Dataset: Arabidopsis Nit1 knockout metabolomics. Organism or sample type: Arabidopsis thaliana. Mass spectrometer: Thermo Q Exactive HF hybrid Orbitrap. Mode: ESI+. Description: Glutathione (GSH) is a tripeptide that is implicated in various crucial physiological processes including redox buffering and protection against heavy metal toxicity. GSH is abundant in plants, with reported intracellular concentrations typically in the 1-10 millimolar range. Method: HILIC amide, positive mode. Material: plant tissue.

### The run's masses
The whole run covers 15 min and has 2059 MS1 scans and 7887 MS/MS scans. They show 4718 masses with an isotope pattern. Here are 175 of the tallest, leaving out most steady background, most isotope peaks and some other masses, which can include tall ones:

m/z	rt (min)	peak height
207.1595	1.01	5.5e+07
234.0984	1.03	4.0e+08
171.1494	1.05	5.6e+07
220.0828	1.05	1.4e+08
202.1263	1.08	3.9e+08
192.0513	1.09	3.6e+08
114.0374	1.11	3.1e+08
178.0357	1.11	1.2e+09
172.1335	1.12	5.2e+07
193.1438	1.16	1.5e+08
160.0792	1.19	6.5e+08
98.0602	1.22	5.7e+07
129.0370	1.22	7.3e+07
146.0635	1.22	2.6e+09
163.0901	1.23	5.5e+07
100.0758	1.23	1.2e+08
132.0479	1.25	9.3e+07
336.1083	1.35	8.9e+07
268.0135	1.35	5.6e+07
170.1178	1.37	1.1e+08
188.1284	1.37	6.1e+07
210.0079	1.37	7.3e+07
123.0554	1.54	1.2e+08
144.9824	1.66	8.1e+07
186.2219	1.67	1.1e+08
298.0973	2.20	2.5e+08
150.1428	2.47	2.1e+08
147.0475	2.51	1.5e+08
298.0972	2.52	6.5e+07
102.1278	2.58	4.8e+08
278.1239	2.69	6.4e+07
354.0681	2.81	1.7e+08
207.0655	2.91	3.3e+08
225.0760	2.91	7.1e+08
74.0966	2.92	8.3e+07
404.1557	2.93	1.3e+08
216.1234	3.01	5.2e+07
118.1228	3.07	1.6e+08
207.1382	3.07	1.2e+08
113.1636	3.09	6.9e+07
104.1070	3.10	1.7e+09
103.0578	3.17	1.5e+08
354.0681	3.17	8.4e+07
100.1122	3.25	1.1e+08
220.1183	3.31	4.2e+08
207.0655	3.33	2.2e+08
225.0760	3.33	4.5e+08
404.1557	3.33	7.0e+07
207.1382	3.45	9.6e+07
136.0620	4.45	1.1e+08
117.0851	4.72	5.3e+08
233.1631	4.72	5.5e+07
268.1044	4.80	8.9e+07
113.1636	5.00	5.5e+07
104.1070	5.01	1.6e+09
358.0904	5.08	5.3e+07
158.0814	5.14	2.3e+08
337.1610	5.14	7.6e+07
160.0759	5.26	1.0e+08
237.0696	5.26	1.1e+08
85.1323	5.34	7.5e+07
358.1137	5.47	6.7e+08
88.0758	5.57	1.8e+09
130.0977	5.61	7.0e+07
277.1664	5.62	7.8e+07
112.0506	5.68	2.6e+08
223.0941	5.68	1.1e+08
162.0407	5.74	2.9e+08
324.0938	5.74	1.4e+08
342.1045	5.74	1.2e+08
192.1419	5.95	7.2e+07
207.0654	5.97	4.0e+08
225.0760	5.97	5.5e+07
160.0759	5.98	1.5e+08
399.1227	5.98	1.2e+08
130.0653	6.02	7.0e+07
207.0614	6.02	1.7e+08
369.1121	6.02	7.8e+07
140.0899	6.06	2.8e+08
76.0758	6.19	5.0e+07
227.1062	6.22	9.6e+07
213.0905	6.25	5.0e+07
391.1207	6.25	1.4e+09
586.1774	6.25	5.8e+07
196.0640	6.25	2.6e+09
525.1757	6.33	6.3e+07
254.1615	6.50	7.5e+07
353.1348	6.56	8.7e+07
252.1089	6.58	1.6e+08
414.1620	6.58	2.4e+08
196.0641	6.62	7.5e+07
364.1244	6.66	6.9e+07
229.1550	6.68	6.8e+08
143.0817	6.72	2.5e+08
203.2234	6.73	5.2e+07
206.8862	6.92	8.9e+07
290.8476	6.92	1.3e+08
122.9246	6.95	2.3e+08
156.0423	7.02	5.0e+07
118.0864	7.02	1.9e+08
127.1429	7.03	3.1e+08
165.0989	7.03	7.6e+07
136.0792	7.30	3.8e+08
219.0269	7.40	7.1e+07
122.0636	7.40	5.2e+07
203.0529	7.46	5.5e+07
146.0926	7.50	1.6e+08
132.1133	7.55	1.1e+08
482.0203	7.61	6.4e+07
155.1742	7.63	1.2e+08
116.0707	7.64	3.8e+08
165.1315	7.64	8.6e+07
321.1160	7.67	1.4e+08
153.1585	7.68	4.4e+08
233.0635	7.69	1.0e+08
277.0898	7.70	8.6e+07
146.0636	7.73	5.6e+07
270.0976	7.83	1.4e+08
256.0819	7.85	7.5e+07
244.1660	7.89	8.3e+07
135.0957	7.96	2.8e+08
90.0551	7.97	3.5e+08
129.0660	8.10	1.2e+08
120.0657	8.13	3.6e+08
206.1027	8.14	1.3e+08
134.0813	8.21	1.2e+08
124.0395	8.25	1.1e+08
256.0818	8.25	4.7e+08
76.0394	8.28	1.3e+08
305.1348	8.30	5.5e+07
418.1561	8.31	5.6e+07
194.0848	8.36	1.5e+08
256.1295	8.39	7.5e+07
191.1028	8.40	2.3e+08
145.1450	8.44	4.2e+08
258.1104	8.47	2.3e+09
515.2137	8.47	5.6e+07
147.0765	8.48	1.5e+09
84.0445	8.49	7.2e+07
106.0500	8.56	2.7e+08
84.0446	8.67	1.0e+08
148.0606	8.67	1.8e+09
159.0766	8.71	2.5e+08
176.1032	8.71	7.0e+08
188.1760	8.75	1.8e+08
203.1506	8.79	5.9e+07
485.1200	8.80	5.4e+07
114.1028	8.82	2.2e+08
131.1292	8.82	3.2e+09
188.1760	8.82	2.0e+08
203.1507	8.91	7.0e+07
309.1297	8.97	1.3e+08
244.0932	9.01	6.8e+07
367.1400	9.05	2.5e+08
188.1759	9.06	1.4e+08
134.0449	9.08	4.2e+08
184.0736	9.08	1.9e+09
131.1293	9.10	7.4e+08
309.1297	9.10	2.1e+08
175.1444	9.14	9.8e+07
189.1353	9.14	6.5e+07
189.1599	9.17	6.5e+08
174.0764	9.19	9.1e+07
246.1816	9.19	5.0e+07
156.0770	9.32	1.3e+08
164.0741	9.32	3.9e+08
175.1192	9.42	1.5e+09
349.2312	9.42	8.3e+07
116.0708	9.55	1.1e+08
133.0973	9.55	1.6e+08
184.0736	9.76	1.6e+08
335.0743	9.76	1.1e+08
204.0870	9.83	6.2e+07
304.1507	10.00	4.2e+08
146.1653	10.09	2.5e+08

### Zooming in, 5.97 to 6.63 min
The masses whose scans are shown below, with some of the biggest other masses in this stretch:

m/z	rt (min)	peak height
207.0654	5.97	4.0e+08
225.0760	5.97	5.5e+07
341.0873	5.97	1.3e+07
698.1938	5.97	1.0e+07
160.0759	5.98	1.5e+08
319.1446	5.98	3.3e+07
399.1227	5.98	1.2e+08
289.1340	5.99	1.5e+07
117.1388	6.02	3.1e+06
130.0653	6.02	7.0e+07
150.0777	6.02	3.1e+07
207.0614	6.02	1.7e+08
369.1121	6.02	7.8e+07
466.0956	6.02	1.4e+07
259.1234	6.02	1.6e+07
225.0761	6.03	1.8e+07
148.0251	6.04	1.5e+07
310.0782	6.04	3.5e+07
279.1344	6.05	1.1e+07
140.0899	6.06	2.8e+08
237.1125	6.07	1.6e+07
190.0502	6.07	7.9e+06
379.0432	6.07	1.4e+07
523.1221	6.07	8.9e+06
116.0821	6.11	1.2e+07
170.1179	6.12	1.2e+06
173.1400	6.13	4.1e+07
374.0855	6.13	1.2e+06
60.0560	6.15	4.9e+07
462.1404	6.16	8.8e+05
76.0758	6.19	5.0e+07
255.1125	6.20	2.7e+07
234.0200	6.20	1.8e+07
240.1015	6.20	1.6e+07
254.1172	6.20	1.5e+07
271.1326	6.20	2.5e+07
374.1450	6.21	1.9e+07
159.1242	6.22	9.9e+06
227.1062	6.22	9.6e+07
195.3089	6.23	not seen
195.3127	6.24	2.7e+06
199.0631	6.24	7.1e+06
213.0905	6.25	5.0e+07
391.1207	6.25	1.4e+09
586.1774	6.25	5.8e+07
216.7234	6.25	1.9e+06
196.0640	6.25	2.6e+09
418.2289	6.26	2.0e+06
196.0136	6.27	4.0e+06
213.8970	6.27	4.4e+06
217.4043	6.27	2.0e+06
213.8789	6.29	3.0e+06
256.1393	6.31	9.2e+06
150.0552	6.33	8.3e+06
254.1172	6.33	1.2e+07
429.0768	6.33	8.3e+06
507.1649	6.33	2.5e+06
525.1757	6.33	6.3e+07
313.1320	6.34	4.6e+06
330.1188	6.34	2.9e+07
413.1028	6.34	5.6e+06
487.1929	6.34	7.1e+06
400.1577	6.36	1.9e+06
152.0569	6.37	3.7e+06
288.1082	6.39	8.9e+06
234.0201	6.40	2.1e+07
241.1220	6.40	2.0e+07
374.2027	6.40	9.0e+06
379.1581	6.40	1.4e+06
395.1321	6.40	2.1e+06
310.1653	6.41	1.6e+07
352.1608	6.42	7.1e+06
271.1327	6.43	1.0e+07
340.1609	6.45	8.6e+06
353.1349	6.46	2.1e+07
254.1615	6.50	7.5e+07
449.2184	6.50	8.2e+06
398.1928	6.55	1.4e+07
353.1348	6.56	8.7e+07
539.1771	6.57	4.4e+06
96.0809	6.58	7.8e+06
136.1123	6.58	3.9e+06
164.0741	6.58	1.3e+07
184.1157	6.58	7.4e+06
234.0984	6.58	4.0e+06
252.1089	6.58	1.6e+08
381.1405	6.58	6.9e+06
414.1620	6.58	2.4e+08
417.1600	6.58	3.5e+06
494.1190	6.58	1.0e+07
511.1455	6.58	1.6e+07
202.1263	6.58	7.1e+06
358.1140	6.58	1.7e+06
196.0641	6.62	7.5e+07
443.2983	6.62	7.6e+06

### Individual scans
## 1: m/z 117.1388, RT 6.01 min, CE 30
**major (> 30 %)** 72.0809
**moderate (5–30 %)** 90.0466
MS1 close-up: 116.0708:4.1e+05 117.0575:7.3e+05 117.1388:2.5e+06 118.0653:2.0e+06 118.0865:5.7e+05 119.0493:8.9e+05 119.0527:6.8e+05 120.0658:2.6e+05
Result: Likely Tetramethylethylenediamine, CN(C)CCN(C)C (C6H16N2, [M+H]+). Class: Organonitrogen compounds.
Peaks:
72.0809 = C4H10N+
Candidates for C6H16N2 [M+H]+, with the chance of each:
0.78 Tetramethylethylenediamine, CN(C)CCN(C)C
0.04 N,N'-Diethylethylenediamine, CCNCCNCC
0.18 other

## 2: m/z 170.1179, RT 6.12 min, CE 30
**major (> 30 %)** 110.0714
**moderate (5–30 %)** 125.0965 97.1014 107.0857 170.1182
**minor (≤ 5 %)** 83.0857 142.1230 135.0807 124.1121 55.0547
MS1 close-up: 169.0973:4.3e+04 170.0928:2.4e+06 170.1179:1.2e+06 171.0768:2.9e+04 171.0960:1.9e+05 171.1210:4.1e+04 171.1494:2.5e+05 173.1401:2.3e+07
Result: Composition C9H16NO2+; not identified further. The spectrum may be mixed.

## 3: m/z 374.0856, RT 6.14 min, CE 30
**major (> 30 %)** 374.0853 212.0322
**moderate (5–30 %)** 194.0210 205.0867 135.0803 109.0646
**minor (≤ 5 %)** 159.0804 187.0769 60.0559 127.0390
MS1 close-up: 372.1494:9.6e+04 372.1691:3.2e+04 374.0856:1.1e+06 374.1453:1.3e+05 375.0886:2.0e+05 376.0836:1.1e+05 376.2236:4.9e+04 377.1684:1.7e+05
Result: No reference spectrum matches. Formula candidates: C11H21NO11P+ 0.51; C16H17NNaO8+ 0.24. If C11H21NO11P+: fragment formulas: 212.0322 C5H11NO6P+, 194.0210 C5H9NO5P+, 159.0804 C11H11O+, 135.0803 C9H11O+, 127.0390 C6H7O3+, 109.0646 C7H9O+. Mass differences fit C6H10O5 to 212.0322, C6H12O6 to 194.0210.

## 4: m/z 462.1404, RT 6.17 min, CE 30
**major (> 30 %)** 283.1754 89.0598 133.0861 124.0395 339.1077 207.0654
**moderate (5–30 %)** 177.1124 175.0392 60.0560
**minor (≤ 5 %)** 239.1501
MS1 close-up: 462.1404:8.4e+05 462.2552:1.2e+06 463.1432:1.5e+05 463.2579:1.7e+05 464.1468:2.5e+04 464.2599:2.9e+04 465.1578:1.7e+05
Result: Tentative composition C22H24NO10+. The spectrum may be mixed.
Peaks:
89.0598 = C4H9O2+
124.0395 = C6H6NO2+
133.0861 = C6H13O3+
175.0392 = C10H7O3+
177.1124 = C8H17O4+
207.0654 = C11H11O4+
339.1077 = C16H19O8+

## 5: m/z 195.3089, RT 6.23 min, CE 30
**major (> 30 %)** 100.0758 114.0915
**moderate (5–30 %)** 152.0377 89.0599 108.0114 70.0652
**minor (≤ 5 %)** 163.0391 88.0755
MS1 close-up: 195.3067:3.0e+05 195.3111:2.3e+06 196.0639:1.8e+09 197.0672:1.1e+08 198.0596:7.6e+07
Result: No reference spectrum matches. No confident formula.

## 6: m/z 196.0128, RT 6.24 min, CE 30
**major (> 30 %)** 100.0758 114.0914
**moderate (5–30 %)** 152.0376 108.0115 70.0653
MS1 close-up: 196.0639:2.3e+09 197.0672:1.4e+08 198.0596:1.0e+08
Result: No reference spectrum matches. No confident formula. The spectrum may be mixed.

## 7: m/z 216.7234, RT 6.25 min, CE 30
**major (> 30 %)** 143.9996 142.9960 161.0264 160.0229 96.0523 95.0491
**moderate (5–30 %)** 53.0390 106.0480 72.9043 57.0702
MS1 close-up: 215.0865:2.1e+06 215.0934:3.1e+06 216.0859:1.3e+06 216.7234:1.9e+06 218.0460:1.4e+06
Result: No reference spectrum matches. No confident formula.

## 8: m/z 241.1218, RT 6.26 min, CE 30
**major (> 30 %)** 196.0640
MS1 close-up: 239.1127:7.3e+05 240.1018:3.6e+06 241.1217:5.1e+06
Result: Composition C8H21N2O4S+; not identified further. A better scan would help confirm this.
Peaks:
196.0640 = C6H14NO4S+

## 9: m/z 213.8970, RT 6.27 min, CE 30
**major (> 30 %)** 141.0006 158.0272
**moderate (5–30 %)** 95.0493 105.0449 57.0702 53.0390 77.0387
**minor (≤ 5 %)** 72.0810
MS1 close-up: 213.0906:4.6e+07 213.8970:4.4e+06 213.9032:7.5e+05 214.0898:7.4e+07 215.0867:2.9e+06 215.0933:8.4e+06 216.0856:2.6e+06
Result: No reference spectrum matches. No confident formula. The spectrum may be mixed.

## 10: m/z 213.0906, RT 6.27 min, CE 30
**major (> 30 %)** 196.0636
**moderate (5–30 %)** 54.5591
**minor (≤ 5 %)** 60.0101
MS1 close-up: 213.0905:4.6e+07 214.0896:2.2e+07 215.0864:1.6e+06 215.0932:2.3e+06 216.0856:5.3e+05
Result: Composition C6H17N2O4S+; not identified further. A better scan would help confirm this.
Peaks:
196.0636 = C6H14NO4S+

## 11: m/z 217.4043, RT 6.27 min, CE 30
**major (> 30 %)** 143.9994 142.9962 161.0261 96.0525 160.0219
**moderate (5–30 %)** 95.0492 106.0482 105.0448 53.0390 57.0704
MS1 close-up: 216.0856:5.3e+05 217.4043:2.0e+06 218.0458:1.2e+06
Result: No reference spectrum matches. No confident formula.

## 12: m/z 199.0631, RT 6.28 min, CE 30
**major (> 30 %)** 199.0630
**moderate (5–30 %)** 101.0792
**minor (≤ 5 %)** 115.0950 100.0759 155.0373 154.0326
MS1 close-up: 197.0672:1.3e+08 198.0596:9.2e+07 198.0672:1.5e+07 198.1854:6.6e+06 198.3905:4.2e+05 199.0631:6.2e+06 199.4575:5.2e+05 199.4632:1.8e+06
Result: Composition C6H13FNO3S+; not identified further. The selected precursor is its M+1 isotope peak.

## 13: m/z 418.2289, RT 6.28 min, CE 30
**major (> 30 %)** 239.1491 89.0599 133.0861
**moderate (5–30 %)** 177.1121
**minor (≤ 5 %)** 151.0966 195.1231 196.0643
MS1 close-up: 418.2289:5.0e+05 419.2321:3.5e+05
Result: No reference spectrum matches. No confident formula. Low-mass fragments fit 133.0861 C6H13O3+, 89.0599 C4H9O2+. Possible markers: 133.0861 (polyethylene glycol unit), 89.0599 (polyethylene glycol unit).

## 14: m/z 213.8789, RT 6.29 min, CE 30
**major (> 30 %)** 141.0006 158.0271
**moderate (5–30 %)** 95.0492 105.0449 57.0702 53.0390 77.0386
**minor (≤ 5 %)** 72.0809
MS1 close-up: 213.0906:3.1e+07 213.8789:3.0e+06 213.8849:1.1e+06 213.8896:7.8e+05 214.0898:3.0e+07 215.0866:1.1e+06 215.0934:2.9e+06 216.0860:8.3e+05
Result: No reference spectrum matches. No confident formula. The spectrum may be mixed.

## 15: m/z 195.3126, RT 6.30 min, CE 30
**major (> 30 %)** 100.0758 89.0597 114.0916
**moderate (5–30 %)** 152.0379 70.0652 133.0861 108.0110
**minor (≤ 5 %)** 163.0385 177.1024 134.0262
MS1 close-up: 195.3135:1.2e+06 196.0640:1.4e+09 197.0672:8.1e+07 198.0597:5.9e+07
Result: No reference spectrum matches. No confident formula.

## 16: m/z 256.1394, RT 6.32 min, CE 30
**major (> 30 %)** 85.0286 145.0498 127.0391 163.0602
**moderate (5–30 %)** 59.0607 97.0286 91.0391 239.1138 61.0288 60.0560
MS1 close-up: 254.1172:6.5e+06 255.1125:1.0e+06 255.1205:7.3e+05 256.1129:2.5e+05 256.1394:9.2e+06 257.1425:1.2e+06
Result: Tentatively 2-Hydroxypropyl beta-D-glucopyranoside, CC(O)COC1OC(CO)C(O)C(O)C1O or a related isomer (C9H18O7, [M+NH4]+). Class: Organooxygen compounds.
Peaks:
61.0288 = C2H5O2+
85.0286 = C4H5O2+
91.0391 = C3H7O3+
97.0286 = C5H5O2+
127.0391 = C6H7O3+
145.0498 = C6H9O4+
163.0602 = C6H11O5+
239.1138 = C9H19O7+
Candidates for C9H18O7 [M+NH4]+, with the chance of each:
0.24 2-Hydroxypropyl beta-D-glucopyranoside, CC(O)COC1OC(CO)C(O)C(O)C1O
0.76 other

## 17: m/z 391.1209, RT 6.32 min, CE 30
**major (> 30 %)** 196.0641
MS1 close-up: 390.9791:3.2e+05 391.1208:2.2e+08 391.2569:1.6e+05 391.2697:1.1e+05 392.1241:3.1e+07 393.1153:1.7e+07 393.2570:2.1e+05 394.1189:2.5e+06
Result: Comes out with scan 10, and together they fit one molecule, C6H13NO4S, as [M+NH4]+ there and [2M+H]+ here. Likely MES, O=S(=O)(O)CCN1CCOCC1 (C6H13NO4S, [2M+H]+). Another ion of the same compound would help confirm this.
Peaks:
196.0641 = C6H14NO4S+

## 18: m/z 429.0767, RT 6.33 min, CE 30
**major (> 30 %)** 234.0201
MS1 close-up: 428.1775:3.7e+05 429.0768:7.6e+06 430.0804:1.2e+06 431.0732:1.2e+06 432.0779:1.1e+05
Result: Tentative composition C12H26KN2O8S2+. Another ion of the same compound would help confirm this.
Peaks:
234.0201 = C6H13KNO4S+

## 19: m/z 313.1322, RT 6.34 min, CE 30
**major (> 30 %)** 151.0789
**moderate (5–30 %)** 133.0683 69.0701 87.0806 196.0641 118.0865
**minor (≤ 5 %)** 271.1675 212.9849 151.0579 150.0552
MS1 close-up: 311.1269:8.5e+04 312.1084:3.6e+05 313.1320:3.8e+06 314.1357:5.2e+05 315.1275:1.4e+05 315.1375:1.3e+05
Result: C12H25O7S+; most likely C12H24O7S as [M+H]+. No structure assigned.
Peaks:
69.0701 = C5H9+
87.0806 = C5H11O+
133.0683 = C6H13OS+
151.0789 = C6H15O2S+
Candidates for C12H24O7S [M+H]+, with the chance of each:
0.14 C[S+]([O-])CCCCCOC1OC(CO)C(O)C(O)C1O (in silico)
0.86 other

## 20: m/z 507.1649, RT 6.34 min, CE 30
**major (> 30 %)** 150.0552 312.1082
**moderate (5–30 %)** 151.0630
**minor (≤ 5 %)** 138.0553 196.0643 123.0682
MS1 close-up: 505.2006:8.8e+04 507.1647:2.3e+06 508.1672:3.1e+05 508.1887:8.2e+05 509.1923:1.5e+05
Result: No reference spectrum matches. Formula candidates: C20H31N2O11S+ 0.67. If C20H31N2O11S+: fragments: 312.1082 C14H18NO7+, 150.0552 C8H8NO2+.

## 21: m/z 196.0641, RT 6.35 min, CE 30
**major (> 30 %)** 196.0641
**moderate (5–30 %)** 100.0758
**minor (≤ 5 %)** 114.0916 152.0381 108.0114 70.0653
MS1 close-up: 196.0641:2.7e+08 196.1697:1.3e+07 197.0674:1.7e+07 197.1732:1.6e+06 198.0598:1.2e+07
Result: Elutes with scan 17, and together they fit one molecule, C6H13NO4S, as [2M+H]+ there and [M+H]+ here. C6H13NO4S, seen as [M+H]+. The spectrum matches MES, O=S(=O)(O)CCN1CCOCC1 (MSI level 2). Compound class: Organoheterocyclic compounds > Oxazinanes.
Peaks:
70.0653 = C4H8N+
100.0758 = C5H10NO+ methylene-morpholinium
108.0114 = C2H6NO2S+
114.0916 = C6H12NO+ (piece *CCN1CCOCC1)
152.0381 = C4H10NO3S+
196.0641 = C6H14NO4S+ precursor

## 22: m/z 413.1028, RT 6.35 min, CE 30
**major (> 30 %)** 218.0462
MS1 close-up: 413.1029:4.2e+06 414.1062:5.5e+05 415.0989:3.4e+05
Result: Tentatively MES, O=S(=O)(O)CCN1CCOCC1 or a related isomer (C6H13NO4S, [2M+Na]+). Another ion of the same compound would help confirm this.
Peaks:
218.0462 = C6H13NNaO4S+

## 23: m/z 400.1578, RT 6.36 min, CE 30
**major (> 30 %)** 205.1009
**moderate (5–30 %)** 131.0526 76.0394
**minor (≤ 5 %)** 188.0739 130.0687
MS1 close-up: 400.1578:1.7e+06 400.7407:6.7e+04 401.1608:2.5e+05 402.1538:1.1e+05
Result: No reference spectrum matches. Formula candidates: C22H26NO4S+ 0.23. Low-mass fragments fit 76.0394 C2H6NO2+.

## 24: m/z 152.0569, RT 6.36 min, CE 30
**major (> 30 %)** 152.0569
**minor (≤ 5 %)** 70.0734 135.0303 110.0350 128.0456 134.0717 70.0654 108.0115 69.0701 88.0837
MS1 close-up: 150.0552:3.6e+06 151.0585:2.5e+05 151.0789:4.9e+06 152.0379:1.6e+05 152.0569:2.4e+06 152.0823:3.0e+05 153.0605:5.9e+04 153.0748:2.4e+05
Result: Composition C5H6N5O+; not identified further.

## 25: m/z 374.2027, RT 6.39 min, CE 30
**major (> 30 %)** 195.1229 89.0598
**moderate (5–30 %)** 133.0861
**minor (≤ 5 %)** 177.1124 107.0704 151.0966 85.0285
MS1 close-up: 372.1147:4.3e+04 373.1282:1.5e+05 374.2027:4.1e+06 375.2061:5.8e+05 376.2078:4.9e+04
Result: Tentatively OCCOCCOCCOCCOC1OC(CO)C(O)C(O)C1O or a related isomer (C14H28O10, [M+NH4]+). Class: Organooxygen compounds.
Peaks:
89.0598 = C4H9O2+
133.0861 = C6H13O3+
177.1124 = C8H17O4+
195.1229 = C8H19O5+

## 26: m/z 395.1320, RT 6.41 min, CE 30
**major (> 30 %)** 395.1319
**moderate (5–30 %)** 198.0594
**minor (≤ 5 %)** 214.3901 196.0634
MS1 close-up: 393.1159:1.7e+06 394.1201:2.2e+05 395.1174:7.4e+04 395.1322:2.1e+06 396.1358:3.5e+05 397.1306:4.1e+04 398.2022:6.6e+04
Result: Comes out with scan 25, and the two masses fit one molecule, C14H28O10, as [M+NH4]+ there and [M+K]+ here. So this ion is probably C14H28KO10+.

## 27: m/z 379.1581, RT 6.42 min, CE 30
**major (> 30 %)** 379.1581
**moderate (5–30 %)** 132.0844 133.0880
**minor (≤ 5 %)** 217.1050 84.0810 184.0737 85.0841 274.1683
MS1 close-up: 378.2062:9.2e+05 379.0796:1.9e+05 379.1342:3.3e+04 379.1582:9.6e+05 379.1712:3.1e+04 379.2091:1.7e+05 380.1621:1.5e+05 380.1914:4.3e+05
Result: Elutes with scan 25, and the two masses fit one molecule, C14H28O10, as [M+NH4]+ there and [M+Na]+ here. Going by this scan only: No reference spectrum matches. No confident formula. Mass differences fit C6H10O5 to 217.1050. Low-mass fragments fit 84.0810 C5H10N+. Possible markers: 84.0810 (lysine or pipecolate immonium).

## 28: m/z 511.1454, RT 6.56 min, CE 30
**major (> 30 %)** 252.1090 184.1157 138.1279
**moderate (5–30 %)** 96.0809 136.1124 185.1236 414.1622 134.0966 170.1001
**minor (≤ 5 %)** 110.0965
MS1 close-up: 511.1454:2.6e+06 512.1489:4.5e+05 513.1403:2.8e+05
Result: Tentatively (Methylsulfinyl)octyl glucosinolate, C[S+]([O-])CCCCCCCCC(=NOS(=O)(=O)O)SC1OC(CO)C(O)C(O)C1O (C16H31NO10S3, [M+NH4]+). Class: Organooxygen compounds.
Peaks:
96.0809 = C6H10N+
110.0965 = C7H12N+
134.0966 = C9H12N+
136.1124 = C9H14N+
138.1279 = C9H16N+
170.1001 = C9H16NS+
184.1157 = C10H18NS+
414.1622 = C16H32NO7S2+
Candidates for C16H31NO10S3 [M+NH4]+, with the chance of each:
0.66 (Methylsulfinyl)octyl glucosinolate, C[S+]([O-])CCCCCCCCC(=NOS(=O)(=O)O)SC1OC(CO)C(O)C(O)C1O
0.34 other

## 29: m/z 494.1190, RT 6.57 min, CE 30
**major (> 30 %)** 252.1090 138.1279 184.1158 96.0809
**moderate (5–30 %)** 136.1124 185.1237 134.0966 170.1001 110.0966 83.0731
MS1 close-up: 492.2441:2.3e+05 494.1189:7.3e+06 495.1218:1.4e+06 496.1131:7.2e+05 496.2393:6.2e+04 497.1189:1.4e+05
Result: Appears at about the same time as scan 28, and together they fit one molecule, C16H31NO10S3, as [M+NH4]+ there and [M+H]+ here. Likely (Methylsulfinyl)octyl glucosinolate, C[S+]([O-])CCCCCCCCC(=NOS(=O)(=O)O)SC1OC(CO)C(O)C(O)C1O (C16H31NO10S3, [M+H]+). Class: Organooxygen compounds.
Peaks:
96.0809 = C6H10N+
110.0966 = C7H12N+
134.0966 = C9H12N+
136.1124 = C9H14N+
138.1279 = C9H16N+
170.1001 = C9H16NS+
184.1158 = C10H18NS+
Candidates for C16H31NO10S3 [M+H]+, with the chance of each:
0.80 (Methylsulfinyl)octyl glucosinolate, C[S+]([O-])CCCCCCCCC(=NOS(=O)(=O)O)SC1OC(CO)C(O)C(O)C1O
0.20 other

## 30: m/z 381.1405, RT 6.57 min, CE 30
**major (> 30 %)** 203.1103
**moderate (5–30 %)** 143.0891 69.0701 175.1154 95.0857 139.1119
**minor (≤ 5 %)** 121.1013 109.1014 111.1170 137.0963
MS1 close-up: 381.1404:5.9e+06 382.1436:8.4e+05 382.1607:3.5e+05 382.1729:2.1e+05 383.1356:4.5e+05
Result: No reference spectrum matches. Formula candidates: C16H29O6S2+ 0.26; C19H26ClN2O2S+ 0.09. Low-mass fragments fit 139.1119 C9H15O+, 95.0857 C7H11+, 69.0701 C5H9+.

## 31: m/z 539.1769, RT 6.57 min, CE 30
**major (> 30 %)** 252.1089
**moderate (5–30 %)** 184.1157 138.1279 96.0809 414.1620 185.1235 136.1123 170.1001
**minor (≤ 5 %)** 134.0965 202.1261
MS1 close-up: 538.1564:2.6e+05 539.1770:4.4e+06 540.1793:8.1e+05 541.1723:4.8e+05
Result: Tentative composition C18H39N2O10S3+.
Peaks:
96.0809 = C6H10N+
134.0965 = C9H12N+
136.1123 = C9H14N+
138.1279 = C9H16N+
170.1001 = C9H16NS+
184.1157 = C10H18NS+
414.1620 = C16H32NO7S2+
Candidates for C18H35NO10S3 [M+NH4]+, with the chance of each:
0.43 Glucocamelinin, C[S+]([O-])CCCCCCCCCCC(=NOS(=O)(=O)O)SC1OC(CO)C(O)C(O)C1O
0.57 other

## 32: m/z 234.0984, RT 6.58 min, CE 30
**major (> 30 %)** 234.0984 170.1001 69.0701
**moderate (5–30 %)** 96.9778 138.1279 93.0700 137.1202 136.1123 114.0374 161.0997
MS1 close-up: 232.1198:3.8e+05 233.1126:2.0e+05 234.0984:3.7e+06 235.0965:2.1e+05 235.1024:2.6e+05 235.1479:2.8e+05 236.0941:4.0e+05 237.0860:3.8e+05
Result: Tentatively 1-isothiocyanato-8-methanesulfinyloctane, C[S+]([O-])CCCCCCCCN=C=S (C10H19NOS2, [M+H]+).
Peaks:
69.0701 = C5H9+
93.0700 = C7H9+
96.9778 = CH5OS2+
114.0374 = C5H8NS+
136.1123 = C9H14N+
138.1279 = C9H16N+
161.0997 = C8H17OS+
170.1001 = C9H16NS+
234.0984 = C10H20NOS2+ precursor
Candidates for C10H19NOS2 [M+H]+, with the chance of each:
0.64 1-isothiocyanato-8-methanesulfinyloctane, C[S+]([O-])CCCCCCCCN=C=S
0.36 other

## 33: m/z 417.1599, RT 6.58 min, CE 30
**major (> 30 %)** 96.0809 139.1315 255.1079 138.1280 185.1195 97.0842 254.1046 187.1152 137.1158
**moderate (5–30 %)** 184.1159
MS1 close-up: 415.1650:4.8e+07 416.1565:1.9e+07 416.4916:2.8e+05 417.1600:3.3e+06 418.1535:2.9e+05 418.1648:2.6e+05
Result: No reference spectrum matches. No confident formula. Mass differences fit C6H10O5 to 255.1079. Low-mass fragments fit 138.1280 C9H16N+, 96.0809 C6H10N+.

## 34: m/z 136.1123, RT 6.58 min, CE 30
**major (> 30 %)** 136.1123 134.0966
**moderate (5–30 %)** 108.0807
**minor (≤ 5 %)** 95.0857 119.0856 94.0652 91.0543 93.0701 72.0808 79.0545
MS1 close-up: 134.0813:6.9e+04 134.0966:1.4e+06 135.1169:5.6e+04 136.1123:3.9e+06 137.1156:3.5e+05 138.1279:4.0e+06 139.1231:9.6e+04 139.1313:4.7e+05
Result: Comes out with scan 29, which has this ion among its fragments, so it may be a piece broken off in the ion source. From this scan alone: Composition C9H14N+; not identified further.

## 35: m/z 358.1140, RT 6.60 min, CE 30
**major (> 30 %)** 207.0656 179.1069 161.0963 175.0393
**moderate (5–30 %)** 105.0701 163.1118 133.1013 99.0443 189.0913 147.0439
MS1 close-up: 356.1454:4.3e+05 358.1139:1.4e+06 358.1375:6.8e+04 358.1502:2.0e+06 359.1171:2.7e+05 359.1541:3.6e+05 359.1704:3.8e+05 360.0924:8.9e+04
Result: Tentatively Sinapoyl malate, COc1cc(C=CC(=O)OC(CC(=O)O)C(=O)O)cc(OC)c1O (C15H16O9, [M+NH4]+). Class: Cinnamic acids and derivatives. Another ion of the same compound would help confirm this. The spectrum may be mixed.
Peaks:
99.0443 = C5H7O2+
105.0701 = C8H9+
133.1013 = C10H13+
147.0439 = C9H7O2+
161.0963 = C11H13O+
163.1118 = C11H15O+
175.0393 = C10H7O3+
179.1069 = C11H15O2+
189.0913 = C12H13O2+
207.0656 = C11H11O4+

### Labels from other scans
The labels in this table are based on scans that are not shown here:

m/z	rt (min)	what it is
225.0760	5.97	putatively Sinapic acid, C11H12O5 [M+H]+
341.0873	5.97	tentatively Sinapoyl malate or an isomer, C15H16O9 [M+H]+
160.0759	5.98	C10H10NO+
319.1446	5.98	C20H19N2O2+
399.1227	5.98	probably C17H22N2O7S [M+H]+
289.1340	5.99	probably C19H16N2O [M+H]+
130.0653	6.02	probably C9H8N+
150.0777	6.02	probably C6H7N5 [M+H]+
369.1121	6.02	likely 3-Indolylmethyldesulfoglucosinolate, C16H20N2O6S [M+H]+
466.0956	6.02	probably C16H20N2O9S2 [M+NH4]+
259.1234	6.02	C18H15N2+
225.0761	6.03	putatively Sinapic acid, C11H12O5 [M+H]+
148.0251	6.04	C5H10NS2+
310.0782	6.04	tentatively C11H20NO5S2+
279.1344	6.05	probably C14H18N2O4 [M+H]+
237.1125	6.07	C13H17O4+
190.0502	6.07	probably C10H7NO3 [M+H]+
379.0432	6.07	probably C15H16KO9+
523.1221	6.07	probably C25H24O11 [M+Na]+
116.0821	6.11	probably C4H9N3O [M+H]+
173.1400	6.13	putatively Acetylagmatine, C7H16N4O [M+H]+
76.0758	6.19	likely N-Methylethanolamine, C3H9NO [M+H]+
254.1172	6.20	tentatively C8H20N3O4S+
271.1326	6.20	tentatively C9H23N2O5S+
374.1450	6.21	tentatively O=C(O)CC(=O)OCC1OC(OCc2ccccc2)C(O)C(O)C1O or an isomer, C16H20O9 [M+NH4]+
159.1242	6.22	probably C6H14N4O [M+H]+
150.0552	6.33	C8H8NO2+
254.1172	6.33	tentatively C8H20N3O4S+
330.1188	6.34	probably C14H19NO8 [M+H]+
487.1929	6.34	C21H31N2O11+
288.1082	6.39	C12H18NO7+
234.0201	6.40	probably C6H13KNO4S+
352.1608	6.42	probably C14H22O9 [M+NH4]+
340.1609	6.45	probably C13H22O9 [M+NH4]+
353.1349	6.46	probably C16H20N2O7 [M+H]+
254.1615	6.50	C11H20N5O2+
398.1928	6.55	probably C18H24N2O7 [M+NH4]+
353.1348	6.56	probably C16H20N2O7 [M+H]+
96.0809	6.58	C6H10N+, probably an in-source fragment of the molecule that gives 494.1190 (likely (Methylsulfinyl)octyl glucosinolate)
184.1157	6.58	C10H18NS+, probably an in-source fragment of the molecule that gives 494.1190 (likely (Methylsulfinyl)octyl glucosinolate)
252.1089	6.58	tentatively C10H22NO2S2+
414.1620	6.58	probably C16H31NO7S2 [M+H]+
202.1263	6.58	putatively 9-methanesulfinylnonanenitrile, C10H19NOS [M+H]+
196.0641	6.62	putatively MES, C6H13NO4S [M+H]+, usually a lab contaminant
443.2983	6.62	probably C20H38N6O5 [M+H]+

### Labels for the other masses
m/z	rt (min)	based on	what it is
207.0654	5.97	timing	probably [M+H-H2O]+ of the molecule that gives 225.0760 (putatively Sinapic acid)
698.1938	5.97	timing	probably [2M+NH4]+ of the molecule that gives 341.0873 (tentatively Sinapoyl malate or an isomer)
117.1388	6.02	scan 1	likely Tetramethylethylenediamine, C6H16N2 [M+H]+, usually a lab contaminant
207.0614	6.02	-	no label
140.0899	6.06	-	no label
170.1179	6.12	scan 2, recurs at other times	probably C9H16NO2+ (the spectrum may be mixed) (perhaps background, or a peak's tail)
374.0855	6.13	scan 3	no label
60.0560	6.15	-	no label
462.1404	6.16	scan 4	tentatively C22H24NO10+ (the spectrum may be mixed)
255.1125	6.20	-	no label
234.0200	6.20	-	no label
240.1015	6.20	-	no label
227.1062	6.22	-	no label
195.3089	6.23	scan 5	no label
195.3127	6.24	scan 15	no label
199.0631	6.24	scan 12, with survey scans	probably an isotope peak of 196.0640
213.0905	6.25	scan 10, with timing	probably [M+NH4]+ of the molecule that gives 196.0640 (putatively MES), usually a lab contaminant
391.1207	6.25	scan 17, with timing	probably [2M+H]+ of the molecule that gives 196.0640 (putatively MES), usually a lab contaminant
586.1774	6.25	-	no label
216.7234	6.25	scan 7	no label
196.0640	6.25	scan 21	putatively MES, C6H13NO4S [M+H]+, usually a lab contaminant
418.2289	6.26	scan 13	no label
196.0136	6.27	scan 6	no label
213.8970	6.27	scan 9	no label
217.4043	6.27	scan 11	no label
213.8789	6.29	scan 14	no label
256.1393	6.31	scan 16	tentatively 2-Hydroxypropyl beta-D-glucopyranoside or an isomer, C9H18O7 [M+NH4]+
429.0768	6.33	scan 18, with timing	probably [2M+K]+ of the molecule that gives 413.1028 (tentatively MES or an isomer), usually a lab contaminant
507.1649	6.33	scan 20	no label
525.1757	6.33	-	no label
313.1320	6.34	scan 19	probably C12H24O7S [M+H]+
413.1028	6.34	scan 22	tentatively MES or an isomer, C6H13NO4S [2M+Na]+, usually a lab contaminant
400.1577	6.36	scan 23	no label
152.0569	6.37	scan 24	probably C5H6N5O+
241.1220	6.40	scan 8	probably C8H21N2O4S+
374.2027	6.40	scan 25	tentatively OCCOCCOCCOCCOC1OC(CO)C(O)C(O)C1O or an isomer, C14H28O10 [M+NH4]+, usually a lab contaminant
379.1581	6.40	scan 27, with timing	probably [M+Na]+ of the molecule that gives 374.2027 (tentatively OCCOCCOCCOCCOC1OC(CO)C(O)C(O)C1O or an isomer), usually a lab contaminant
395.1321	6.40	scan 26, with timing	probably [M+K]+ of the molecule that gives 374.2027 (tentatively OCCOCCOCCOCCOC1OC(CO)C(O)C(O)C1O or an isomer), usually a lab contaminant
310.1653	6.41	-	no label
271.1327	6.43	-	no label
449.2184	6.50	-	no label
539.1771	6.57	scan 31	tentatively C18H39N2O10S3+
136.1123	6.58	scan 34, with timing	C9H14N+, probably an in-source fragment of the molecule that gives 494.1190 (likely (Methylsulfinyl)octyl glucosinolate)
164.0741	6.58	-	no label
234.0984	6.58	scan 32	tentatively 1-isothiocyanato-8-methanesulfinyloctane, C10H19NOS2 [M+H]+
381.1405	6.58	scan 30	no label
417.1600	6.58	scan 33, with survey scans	probably an isotope peak of 414.1620
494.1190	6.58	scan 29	likely (Methylsulfinyl)octyl glucosinolate, C16H31NO10S3 [M+H]+
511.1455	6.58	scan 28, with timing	probably [M+NH4]+ of the molecule that gives 494.1190 (likely (Methylsulfinyl)octyl glucosinolate)
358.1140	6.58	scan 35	tentatively Sinapoyl malate, C15H16O9 [M+NH4]+ (the spectrum may be mixed)

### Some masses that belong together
- At 5.97 min, 2 masses probably come from one molecule, putatively Sinapic acid (C11H12O5): 225.0760 [M+H]+ and 207.0654 [M+H-H2O]+.
- At 5.97 min, 2 masses probably come from one molecule, tentatively Sinapoyl malate or an isomer (C15H16O9): 341.0873 [M+H]+ and 698.1938 [2M+NH4]+.
- At 6.25 min, 3 masses probably come from one molecule, putatively MES (C6H13NO4S), usually a lab contaminant: 196.0640 [M+H]+, 213.0905 [M+NH4]+ and 391.1207 [2M+H]+.
- At 6.34 min, 2 masses probably come from one molecule, tentatively MES or an isomer (C6H13NO4S), usually a lab contaminant: 413.1028 [2M+Na]+ and 429.0768 [2M+K]+.
- At 6.40 min, 3 masses probably come from one molecule, tentatively OCCOCCOCCOCCOC1OC(CO)C(O)C(O)C1O or an isomer (C14H28O10), usually a lab contaminant: 374.2027 [M+NH4]+, 379.1581 [M+Na]+ and 395.1321 [M+K]+.
- At 6.58 min, 5 masses probably come from one molecule, likely (Methylsulfinyl)octyl glucosinolate (C16H31NO10S3): 494.1190 [M+H]+, 511.1455 [M+NH4]+, 96.0809 fragment, 136.1123 fragment and 184.1157 fragment.